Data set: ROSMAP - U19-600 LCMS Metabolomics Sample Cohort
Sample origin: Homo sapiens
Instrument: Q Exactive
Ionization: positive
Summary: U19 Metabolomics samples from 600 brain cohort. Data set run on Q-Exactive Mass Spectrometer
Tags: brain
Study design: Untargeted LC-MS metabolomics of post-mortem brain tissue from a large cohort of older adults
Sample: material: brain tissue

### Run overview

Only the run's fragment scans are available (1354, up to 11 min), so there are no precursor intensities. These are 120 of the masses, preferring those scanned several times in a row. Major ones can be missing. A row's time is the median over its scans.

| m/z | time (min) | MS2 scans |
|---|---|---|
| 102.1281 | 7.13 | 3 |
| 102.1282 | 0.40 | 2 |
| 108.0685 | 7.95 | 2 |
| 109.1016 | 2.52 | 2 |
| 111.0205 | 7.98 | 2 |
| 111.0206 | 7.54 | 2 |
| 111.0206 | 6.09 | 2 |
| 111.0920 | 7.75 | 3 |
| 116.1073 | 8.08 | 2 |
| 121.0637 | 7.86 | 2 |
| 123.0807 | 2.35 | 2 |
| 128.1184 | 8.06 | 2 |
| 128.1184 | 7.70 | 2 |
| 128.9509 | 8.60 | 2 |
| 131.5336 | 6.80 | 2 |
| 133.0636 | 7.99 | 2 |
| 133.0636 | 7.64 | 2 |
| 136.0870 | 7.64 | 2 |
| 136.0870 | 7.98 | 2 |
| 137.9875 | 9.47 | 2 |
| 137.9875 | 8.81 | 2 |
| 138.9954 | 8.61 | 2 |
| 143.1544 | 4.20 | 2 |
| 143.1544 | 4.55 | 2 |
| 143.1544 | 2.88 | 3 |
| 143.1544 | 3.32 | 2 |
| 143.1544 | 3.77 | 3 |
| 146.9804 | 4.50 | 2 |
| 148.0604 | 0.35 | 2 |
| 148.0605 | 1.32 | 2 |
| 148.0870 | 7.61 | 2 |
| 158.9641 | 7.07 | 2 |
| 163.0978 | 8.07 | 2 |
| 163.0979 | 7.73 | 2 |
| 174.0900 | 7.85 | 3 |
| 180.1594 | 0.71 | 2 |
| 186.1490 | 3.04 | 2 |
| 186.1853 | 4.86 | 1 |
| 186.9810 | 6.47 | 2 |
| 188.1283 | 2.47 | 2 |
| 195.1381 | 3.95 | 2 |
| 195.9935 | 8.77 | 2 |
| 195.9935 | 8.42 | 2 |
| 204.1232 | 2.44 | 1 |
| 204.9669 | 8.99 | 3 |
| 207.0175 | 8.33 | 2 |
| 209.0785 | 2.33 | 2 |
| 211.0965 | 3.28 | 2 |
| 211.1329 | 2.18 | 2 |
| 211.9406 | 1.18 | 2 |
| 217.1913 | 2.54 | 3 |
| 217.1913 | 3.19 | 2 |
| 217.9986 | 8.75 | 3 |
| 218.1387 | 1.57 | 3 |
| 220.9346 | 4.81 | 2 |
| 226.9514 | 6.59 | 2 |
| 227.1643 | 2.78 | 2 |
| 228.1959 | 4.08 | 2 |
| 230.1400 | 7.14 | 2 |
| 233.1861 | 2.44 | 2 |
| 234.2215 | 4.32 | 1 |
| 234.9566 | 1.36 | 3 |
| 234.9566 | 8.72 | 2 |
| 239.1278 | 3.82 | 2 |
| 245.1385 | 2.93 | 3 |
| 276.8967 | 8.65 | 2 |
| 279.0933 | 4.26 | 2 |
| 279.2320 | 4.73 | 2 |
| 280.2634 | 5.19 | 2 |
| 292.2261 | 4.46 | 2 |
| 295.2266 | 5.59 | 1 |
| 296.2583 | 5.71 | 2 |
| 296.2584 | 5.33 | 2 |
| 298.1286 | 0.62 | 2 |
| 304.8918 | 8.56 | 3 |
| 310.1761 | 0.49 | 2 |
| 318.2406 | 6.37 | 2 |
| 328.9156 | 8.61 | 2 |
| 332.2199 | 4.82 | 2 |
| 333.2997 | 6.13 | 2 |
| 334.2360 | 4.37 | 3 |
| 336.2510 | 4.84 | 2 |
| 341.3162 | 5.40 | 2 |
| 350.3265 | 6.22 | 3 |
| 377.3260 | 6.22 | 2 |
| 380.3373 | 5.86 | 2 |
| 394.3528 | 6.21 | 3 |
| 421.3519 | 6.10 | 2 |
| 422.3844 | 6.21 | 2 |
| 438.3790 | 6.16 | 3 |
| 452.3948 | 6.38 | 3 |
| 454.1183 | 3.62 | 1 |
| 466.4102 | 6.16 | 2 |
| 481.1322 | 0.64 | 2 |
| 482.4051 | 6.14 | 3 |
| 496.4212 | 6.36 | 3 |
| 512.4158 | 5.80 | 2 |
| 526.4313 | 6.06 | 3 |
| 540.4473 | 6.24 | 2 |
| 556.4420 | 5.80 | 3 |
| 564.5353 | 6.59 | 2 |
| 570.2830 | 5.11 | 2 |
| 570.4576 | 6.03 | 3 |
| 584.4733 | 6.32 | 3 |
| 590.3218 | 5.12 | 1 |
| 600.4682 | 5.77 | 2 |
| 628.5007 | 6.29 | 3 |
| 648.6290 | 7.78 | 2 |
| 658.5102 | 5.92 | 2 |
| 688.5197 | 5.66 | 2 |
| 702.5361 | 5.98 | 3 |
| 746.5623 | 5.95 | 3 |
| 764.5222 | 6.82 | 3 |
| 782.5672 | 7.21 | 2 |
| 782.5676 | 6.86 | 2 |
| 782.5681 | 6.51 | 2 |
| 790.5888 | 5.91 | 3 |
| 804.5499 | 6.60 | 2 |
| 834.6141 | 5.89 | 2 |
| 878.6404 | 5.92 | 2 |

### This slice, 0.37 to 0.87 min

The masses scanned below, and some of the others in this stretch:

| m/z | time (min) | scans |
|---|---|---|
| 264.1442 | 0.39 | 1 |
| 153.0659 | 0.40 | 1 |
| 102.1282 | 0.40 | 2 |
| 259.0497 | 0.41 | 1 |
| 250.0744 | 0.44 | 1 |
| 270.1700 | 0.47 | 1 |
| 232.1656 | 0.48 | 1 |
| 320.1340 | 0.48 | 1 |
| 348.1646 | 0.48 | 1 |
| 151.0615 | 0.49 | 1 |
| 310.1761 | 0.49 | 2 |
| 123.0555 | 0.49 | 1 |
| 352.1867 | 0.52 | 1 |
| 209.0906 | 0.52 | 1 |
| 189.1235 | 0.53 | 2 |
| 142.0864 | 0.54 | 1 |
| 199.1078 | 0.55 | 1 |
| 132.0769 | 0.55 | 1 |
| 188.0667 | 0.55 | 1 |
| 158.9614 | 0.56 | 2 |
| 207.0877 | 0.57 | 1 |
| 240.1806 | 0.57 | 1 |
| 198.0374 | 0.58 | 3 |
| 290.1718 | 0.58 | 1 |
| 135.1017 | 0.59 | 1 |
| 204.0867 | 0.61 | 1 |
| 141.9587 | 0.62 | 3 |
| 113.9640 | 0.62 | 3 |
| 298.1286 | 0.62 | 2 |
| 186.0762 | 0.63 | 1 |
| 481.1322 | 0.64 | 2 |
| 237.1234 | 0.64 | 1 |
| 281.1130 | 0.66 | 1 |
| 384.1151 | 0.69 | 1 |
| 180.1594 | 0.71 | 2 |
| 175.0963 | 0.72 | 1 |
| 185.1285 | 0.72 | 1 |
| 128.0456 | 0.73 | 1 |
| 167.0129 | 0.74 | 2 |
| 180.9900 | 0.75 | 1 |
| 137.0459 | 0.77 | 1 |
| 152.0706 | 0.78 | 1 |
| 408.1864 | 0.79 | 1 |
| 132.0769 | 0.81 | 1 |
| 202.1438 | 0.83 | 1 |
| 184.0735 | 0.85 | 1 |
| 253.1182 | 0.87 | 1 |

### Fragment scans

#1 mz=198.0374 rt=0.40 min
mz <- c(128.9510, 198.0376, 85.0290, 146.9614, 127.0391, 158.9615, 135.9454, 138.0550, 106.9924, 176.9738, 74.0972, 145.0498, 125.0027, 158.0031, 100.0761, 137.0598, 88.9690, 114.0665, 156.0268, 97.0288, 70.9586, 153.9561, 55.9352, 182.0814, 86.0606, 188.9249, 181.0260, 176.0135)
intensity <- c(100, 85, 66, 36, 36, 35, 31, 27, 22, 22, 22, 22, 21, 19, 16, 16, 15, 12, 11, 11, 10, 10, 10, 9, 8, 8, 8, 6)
Tentative composition C6H9NNaO5+. This scan alone may not settle the call. Some main peaks are unassigned, so the spectrum may be mixed.

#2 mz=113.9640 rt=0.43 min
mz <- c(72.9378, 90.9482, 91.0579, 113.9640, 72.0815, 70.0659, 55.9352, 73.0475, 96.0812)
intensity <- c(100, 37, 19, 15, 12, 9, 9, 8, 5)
Probably not a sample metabolite as such: iron adduct ion, FeC2H4NO+.

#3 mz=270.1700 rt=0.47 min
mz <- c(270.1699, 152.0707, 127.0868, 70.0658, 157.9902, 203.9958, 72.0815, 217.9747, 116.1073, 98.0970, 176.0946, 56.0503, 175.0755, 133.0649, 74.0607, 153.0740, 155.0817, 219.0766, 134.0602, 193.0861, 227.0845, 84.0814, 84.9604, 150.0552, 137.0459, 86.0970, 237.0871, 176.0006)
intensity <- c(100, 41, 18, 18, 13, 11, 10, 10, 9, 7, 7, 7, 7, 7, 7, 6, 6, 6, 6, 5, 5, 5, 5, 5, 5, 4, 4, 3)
Ion C14H24NO4+, likely [M+H]+ of C14H23NO4; structure open.
Candidates for C14H23NO4 [M+H]+, with the chance of each:
CC(C)NCC(O)COc1ccc(C(O)CO)cc1 (in silico) 0.10
not listed 0.90
Assigned peaks:
m/z 56.0503 C3H6N+
m/z 70.0658 C4H8N+
m/z 72.0815 C4H10N+
m/z 74.0607 C3H8NO+
m/z 84.0814 C5H10N+
m/z 86.0970 C5H12N+
m/z 98.0970 C6H12N+
m/z 116.1073 C6H14NO+
m/z 133.0649 C9H9O+
m/z 134.0602 C8H8NO+
m/z 152.0707 C8H10NO2+
m/z 175.0755 C11H11O2+
m/z 193.0861 C11H13O3+
m/z 270.1699 C14H24NO4+ precursor

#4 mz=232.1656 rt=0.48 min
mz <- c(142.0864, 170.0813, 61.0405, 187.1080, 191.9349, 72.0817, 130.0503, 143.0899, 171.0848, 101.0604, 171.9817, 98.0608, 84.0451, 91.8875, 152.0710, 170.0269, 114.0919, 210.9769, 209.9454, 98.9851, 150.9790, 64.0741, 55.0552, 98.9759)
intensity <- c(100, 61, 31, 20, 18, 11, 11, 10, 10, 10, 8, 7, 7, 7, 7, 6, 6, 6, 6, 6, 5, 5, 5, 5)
Tentative composition C10H22N3O3+. This ion alone may not settle the call.
Assigned peaks:
m/z 55.0552 C4H7+
m/z 72.0817 C4H10N+
m/z 84.0451 C4H6NO+
m/z 98.0608 C5H8NO+
m/z 101.0604 C5H9O2+
m/z 114.0919 C6H12NO+
m/z 130.0503 C5H8NO3+
m/z 142.0864 C7H12NO2+ (loss of C3H10N2O)
m/z 187.1080 C8H15N2O3+ (loss of C2H7N)

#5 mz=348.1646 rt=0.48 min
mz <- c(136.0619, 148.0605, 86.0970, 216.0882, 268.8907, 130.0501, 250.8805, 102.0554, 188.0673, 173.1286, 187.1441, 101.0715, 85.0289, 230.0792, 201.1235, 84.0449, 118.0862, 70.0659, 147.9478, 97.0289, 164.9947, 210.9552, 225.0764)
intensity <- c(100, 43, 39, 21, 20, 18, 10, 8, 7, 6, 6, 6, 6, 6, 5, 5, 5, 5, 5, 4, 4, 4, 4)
By mass alone: 173.1286 C8H17N2O2+, 148.0605 C5H10NO4+, 136.0619 C5H6N5+, 130.0501 C5H8NO3+, 102.0554 C4H8NO2+, 101.0715 C4H9N2O+, 86.0970 C5H12N+, 85.0289 C4H5O2+.

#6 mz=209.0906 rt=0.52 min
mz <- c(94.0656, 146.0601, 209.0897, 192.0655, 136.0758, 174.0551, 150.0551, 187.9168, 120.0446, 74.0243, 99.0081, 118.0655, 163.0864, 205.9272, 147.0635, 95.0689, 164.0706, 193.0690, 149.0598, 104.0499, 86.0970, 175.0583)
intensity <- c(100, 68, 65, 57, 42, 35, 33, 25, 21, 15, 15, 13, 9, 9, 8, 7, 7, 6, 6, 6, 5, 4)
Neutral losses: NH3 to 192.0655, H2O + NH3 to 174.0551. By mass alone: 150.0551 C8H8NO2+, 146.0601 C9H8NO+, 136.0758 C8H10NO+, 118.0655 C8H8N+, 104.0499 C7H6N+, 99.0081 C4H3O3+, 94.0656 C6H8N+, 74.0243 C2H4NO2+.

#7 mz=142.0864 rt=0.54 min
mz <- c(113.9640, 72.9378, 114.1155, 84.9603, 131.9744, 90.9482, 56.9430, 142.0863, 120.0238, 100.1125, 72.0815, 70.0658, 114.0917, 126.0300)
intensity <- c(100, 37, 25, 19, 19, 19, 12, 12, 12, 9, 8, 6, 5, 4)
Tentative composition C7H12NO2+. Some main peaks are unassigned, so the spectrum may be mixed.

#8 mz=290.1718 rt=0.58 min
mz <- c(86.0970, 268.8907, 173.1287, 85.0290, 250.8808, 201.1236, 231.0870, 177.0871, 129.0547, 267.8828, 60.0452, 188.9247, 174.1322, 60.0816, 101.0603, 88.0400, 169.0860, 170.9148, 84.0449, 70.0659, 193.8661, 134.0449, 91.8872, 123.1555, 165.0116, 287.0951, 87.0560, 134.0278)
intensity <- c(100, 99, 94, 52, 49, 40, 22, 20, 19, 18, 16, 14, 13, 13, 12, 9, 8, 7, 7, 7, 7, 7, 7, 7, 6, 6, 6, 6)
Ion C12H24N3O5+, likely [M+H]+ of C12H23N3O5; structure open.
Assigned peaks:
m/z 60.0452 C2H6NO+
m/z 60.0816 C3H10N+
m/z 70.0659 C4H8N+
m/z 84.0449 C4H6NO+
m/z 85.0290 C4H5O2+
m/z 86.0970 C5H12N+
m/z 87.0560 C3H7N2O+
m/z 88.0400 C3H6NO2+
m/z 101.0603 C5H9O2+
m/z 129.0547 C6H9O3+
m/z 134.0449 C4H8NO4+
m/z 169.0860 C9H13O3+
m/z 173.1287 C8H17N2O2+
m/z 177.0871 C6H13N2O4+
m/z 201.1236 C9H17N2O3+ (loss of C3H7NO2)

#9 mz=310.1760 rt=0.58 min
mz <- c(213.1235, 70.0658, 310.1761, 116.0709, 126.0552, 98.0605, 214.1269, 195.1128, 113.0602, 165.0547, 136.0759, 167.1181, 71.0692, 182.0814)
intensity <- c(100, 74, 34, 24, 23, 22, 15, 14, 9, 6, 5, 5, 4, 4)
[M+H]+ of C15H23N3O4; probably Pro-Pro-Pro, O=C(O)C1CCCN1C(=O)C1CCCN1C(=O)C1CCCN1 or a near isomer. Likely class: Polypeptides.
Assigned peaks:
m/z 70.0658 C4H8N+
m/z 98.0605 C5H8NO+
m/z 113.0602 C6H9O2+
m/z 116.0709 C5H10NO2+
m/z 126.0552 C6H8NO2+
m/z 136.0759 C8H10NO+
m/z 165.0547 C9H9O3+
m/z 167.1181 C9H15N2O+
m/z 182.0814 C9H12NO3+
m/z 195.1128 C10H15N2O2+
m/z 213.1235 C10H17N2O3+ (loss of C5H7NO)
m/z 310.1761 C15H24N3O4+ precursor

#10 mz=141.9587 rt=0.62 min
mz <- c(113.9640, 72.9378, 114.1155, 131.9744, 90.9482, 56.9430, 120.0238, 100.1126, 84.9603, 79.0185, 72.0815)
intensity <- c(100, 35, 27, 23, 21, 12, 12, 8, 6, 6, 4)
Reads as inorganic or metal-containing ion.

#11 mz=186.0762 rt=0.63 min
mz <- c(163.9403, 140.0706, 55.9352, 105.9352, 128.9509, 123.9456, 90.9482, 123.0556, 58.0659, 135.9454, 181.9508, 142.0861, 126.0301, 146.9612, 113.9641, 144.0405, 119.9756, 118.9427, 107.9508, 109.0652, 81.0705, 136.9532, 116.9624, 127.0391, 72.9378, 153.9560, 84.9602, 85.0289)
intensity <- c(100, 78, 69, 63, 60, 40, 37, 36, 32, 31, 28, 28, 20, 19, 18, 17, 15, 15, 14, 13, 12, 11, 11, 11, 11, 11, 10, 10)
Ion formula C8H12NO4+; adduct and structure open. This ion alone may not settle the call. Some main peaks are unassigned, so the spectrum may be mixed.

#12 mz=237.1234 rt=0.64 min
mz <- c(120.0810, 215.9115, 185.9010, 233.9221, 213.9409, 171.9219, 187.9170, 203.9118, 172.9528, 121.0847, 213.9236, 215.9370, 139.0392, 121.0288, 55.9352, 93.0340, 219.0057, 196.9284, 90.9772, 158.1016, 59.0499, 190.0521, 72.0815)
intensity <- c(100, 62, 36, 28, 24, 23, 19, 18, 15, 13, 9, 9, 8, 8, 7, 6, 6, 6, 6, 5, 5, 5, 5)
Ion C12H17N2O3+, likely [M+H]+ of C12H16N2O3; structure open. Some main peaks are unassigned, so the spectrum may be mixed.

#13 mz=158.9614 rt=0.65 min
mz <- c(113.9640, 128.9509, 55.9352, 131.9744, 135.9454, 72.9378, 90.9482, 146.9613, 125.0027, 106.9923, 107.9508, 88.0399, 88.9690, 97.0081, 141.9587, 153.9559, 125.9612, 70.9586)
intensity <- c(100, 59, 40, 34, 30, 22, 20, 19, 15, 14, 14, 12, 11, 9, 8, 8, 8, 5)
Reads as salt cluster ion.

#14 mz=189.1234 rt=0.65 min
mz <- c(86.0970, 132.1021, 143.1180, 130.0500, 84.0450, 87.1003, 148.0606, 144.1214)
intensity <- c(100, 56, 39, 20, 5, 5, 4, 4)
Ion C8H17N2O3+, likely [M+H]+ of C8H16N2O3; structure open. Likely class: Carboxylic acids and derivatives.
Assigned peaks:
m/z 84.0450 C4H6NO+
m/z 86.0970 C5H12N+
m/z 130.0500 C5H8NO3+ (loss of C3H9N)
m/z 132.1021 C6H14NO2+ (loss of C2H3NO)
m/z 143.1180 C7H15N2O+ (loss of CH2O2)

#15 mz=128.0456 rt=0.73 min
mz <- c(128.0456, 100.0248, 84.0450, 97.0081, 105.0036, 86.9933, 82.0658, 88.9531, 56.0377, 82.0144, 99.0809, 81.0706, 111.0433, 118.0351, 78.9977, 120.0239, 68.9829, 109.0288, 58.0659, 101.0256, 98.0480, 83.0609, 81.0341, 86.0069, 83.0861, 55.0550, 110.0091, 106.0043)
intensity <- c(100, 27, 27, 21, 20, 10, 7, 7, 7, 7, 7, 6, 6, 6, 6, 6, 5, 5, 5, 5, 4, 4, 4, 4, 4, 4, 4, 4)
Tentative composition C4H6N3O2+. Possibly formed in the source.

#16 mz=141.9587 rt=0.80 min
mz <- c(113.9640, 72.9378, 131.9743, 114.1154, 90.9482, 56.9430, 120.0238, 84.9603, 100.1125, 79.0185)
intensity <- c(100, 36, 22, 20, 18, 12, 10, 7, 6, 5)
Reads as inorganic or metal-containing ion.

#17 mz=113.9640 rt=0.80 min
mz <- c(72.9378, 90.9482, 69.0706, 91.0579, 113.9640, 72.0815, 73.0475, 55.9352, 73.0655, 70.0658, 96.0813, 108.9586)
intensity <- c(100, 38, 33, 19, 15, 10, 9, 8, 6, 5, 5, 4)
Probably not a sample metabolite as such: iron adduct ion, FeC2H4NO+.

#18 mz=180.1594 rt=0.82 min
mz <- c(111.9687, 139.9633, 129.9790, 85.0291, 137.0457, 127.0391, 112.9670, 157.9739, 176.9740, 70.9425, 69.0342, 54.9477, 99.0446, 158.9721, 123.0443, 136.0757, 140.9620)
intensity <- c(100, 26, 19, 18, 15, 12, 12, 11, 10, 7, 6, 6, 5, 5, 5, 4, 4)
Reads as inorganic or metal-containing ion. This scan alone may not settle the call.

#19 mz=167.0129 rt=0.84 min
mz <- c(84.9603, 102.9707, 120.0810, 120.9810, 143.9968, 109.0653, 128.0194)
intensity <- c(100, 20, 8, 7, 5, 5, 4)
Probably not a sample metabolite as such: calcium adduct ion, CaC5H7N2O2+.

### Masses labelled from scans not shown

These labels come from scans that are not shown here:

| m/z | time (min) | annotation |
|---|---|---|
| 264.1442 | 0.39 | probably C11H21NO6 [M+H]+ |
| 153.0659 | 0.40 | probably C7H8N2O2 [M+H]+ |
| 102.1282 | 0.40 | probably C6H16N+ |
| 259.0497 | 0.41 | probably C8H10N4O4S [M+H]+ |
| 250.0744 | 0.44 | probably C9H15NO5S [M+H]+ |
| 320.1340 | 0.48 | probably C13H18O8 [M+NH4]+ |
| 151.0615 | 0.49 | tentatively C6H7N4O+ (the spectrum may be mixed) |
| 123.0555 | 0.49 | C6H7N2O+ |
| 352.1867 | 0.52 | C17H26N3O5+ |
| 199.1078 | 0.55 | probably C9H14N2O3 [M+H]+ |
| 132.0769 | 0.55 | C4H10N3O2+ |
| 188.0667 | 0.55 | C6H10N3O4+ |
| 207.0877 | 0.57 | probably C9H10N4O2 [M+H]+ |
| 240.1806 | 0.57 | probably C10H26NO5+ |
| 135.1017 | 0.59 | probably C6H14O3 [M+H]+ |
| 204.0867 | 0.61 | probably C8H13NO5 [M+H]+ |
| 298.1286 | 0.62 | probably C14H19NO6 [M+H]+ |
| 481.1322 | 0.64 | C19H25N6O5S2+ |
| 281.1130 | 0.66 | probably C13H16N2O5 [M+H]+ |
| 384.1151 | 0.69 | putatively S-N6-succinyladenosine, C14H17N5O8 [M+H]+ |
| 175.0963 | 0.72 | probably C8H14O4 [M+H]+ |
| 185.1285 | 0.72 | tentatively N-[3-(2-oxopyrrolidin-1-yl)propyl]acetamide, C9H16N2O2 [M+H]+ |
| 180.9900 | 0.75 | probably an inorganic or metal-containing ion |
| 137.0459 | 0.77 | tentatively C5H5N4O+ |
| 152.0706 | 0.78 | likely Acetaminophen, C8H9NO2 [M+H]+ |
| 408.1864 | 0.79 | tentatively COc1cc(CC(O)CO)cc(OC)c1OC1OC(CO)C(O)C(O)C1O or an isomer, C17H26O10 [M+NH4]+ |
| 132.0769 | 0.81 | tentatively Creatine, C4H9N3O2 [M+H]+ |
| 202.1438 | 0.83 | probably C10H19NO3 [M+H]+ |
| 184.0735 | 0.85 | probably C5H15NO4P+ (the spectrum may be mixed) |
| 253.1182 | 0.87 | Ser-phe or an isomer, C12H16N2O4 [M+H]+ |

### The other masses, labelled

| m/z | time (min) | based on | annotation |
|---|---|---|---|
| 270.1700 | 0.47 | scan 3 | probably C14H23NO4 [M+H]+ |
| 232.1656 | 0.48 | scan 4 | tentatively C10H22N3O3+ |
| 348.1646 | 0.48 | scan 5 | unassigned |
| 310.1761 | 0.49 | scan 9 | likely Pro-Pro-Pro or an isomer, C15H23N3O4 [M+H]+ |
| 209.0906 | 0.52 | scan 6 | unassigned |
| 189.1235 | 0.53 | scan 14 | probably C8H16N2O3 [M+H]+ |
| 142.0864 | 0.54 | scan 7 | tentatively C7H12NO2+ (the spectrum may be mixed) |
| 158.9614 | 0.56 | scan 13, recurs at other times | probably a salt cluster ion (perhaps background, or a peak's tail) |
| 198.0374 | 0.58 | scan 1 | tentatively C6H9NNaO5+ (the spectrum may be mixed) |
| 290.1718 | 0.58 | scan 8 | probably C12H23N3O5 [M+H]+ |
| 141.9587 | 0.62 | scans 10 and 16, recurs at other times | probably an inorganic or metal-containing ion (perhaps background, or a peak's tail) |
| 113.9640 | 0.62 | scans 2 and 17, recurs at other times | probably an iron adduct ion (perhaps background, or a peak's tail) |
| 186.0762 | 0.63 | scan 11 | probably C8H12NO4+ (the spectrum may be mixed) |
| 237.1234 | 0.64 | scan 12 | probably C12H16N2O3 [M+H]+ (the spectrum may be mixed) |
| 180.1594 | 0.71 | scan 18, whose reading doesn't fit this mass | unassigned |
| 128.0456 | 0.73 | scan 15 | tentatively C4H6N3O2+ |
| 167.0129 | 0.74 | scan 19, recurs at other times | probably a calcium adduct ion (perhaps background, or a peak's tail) |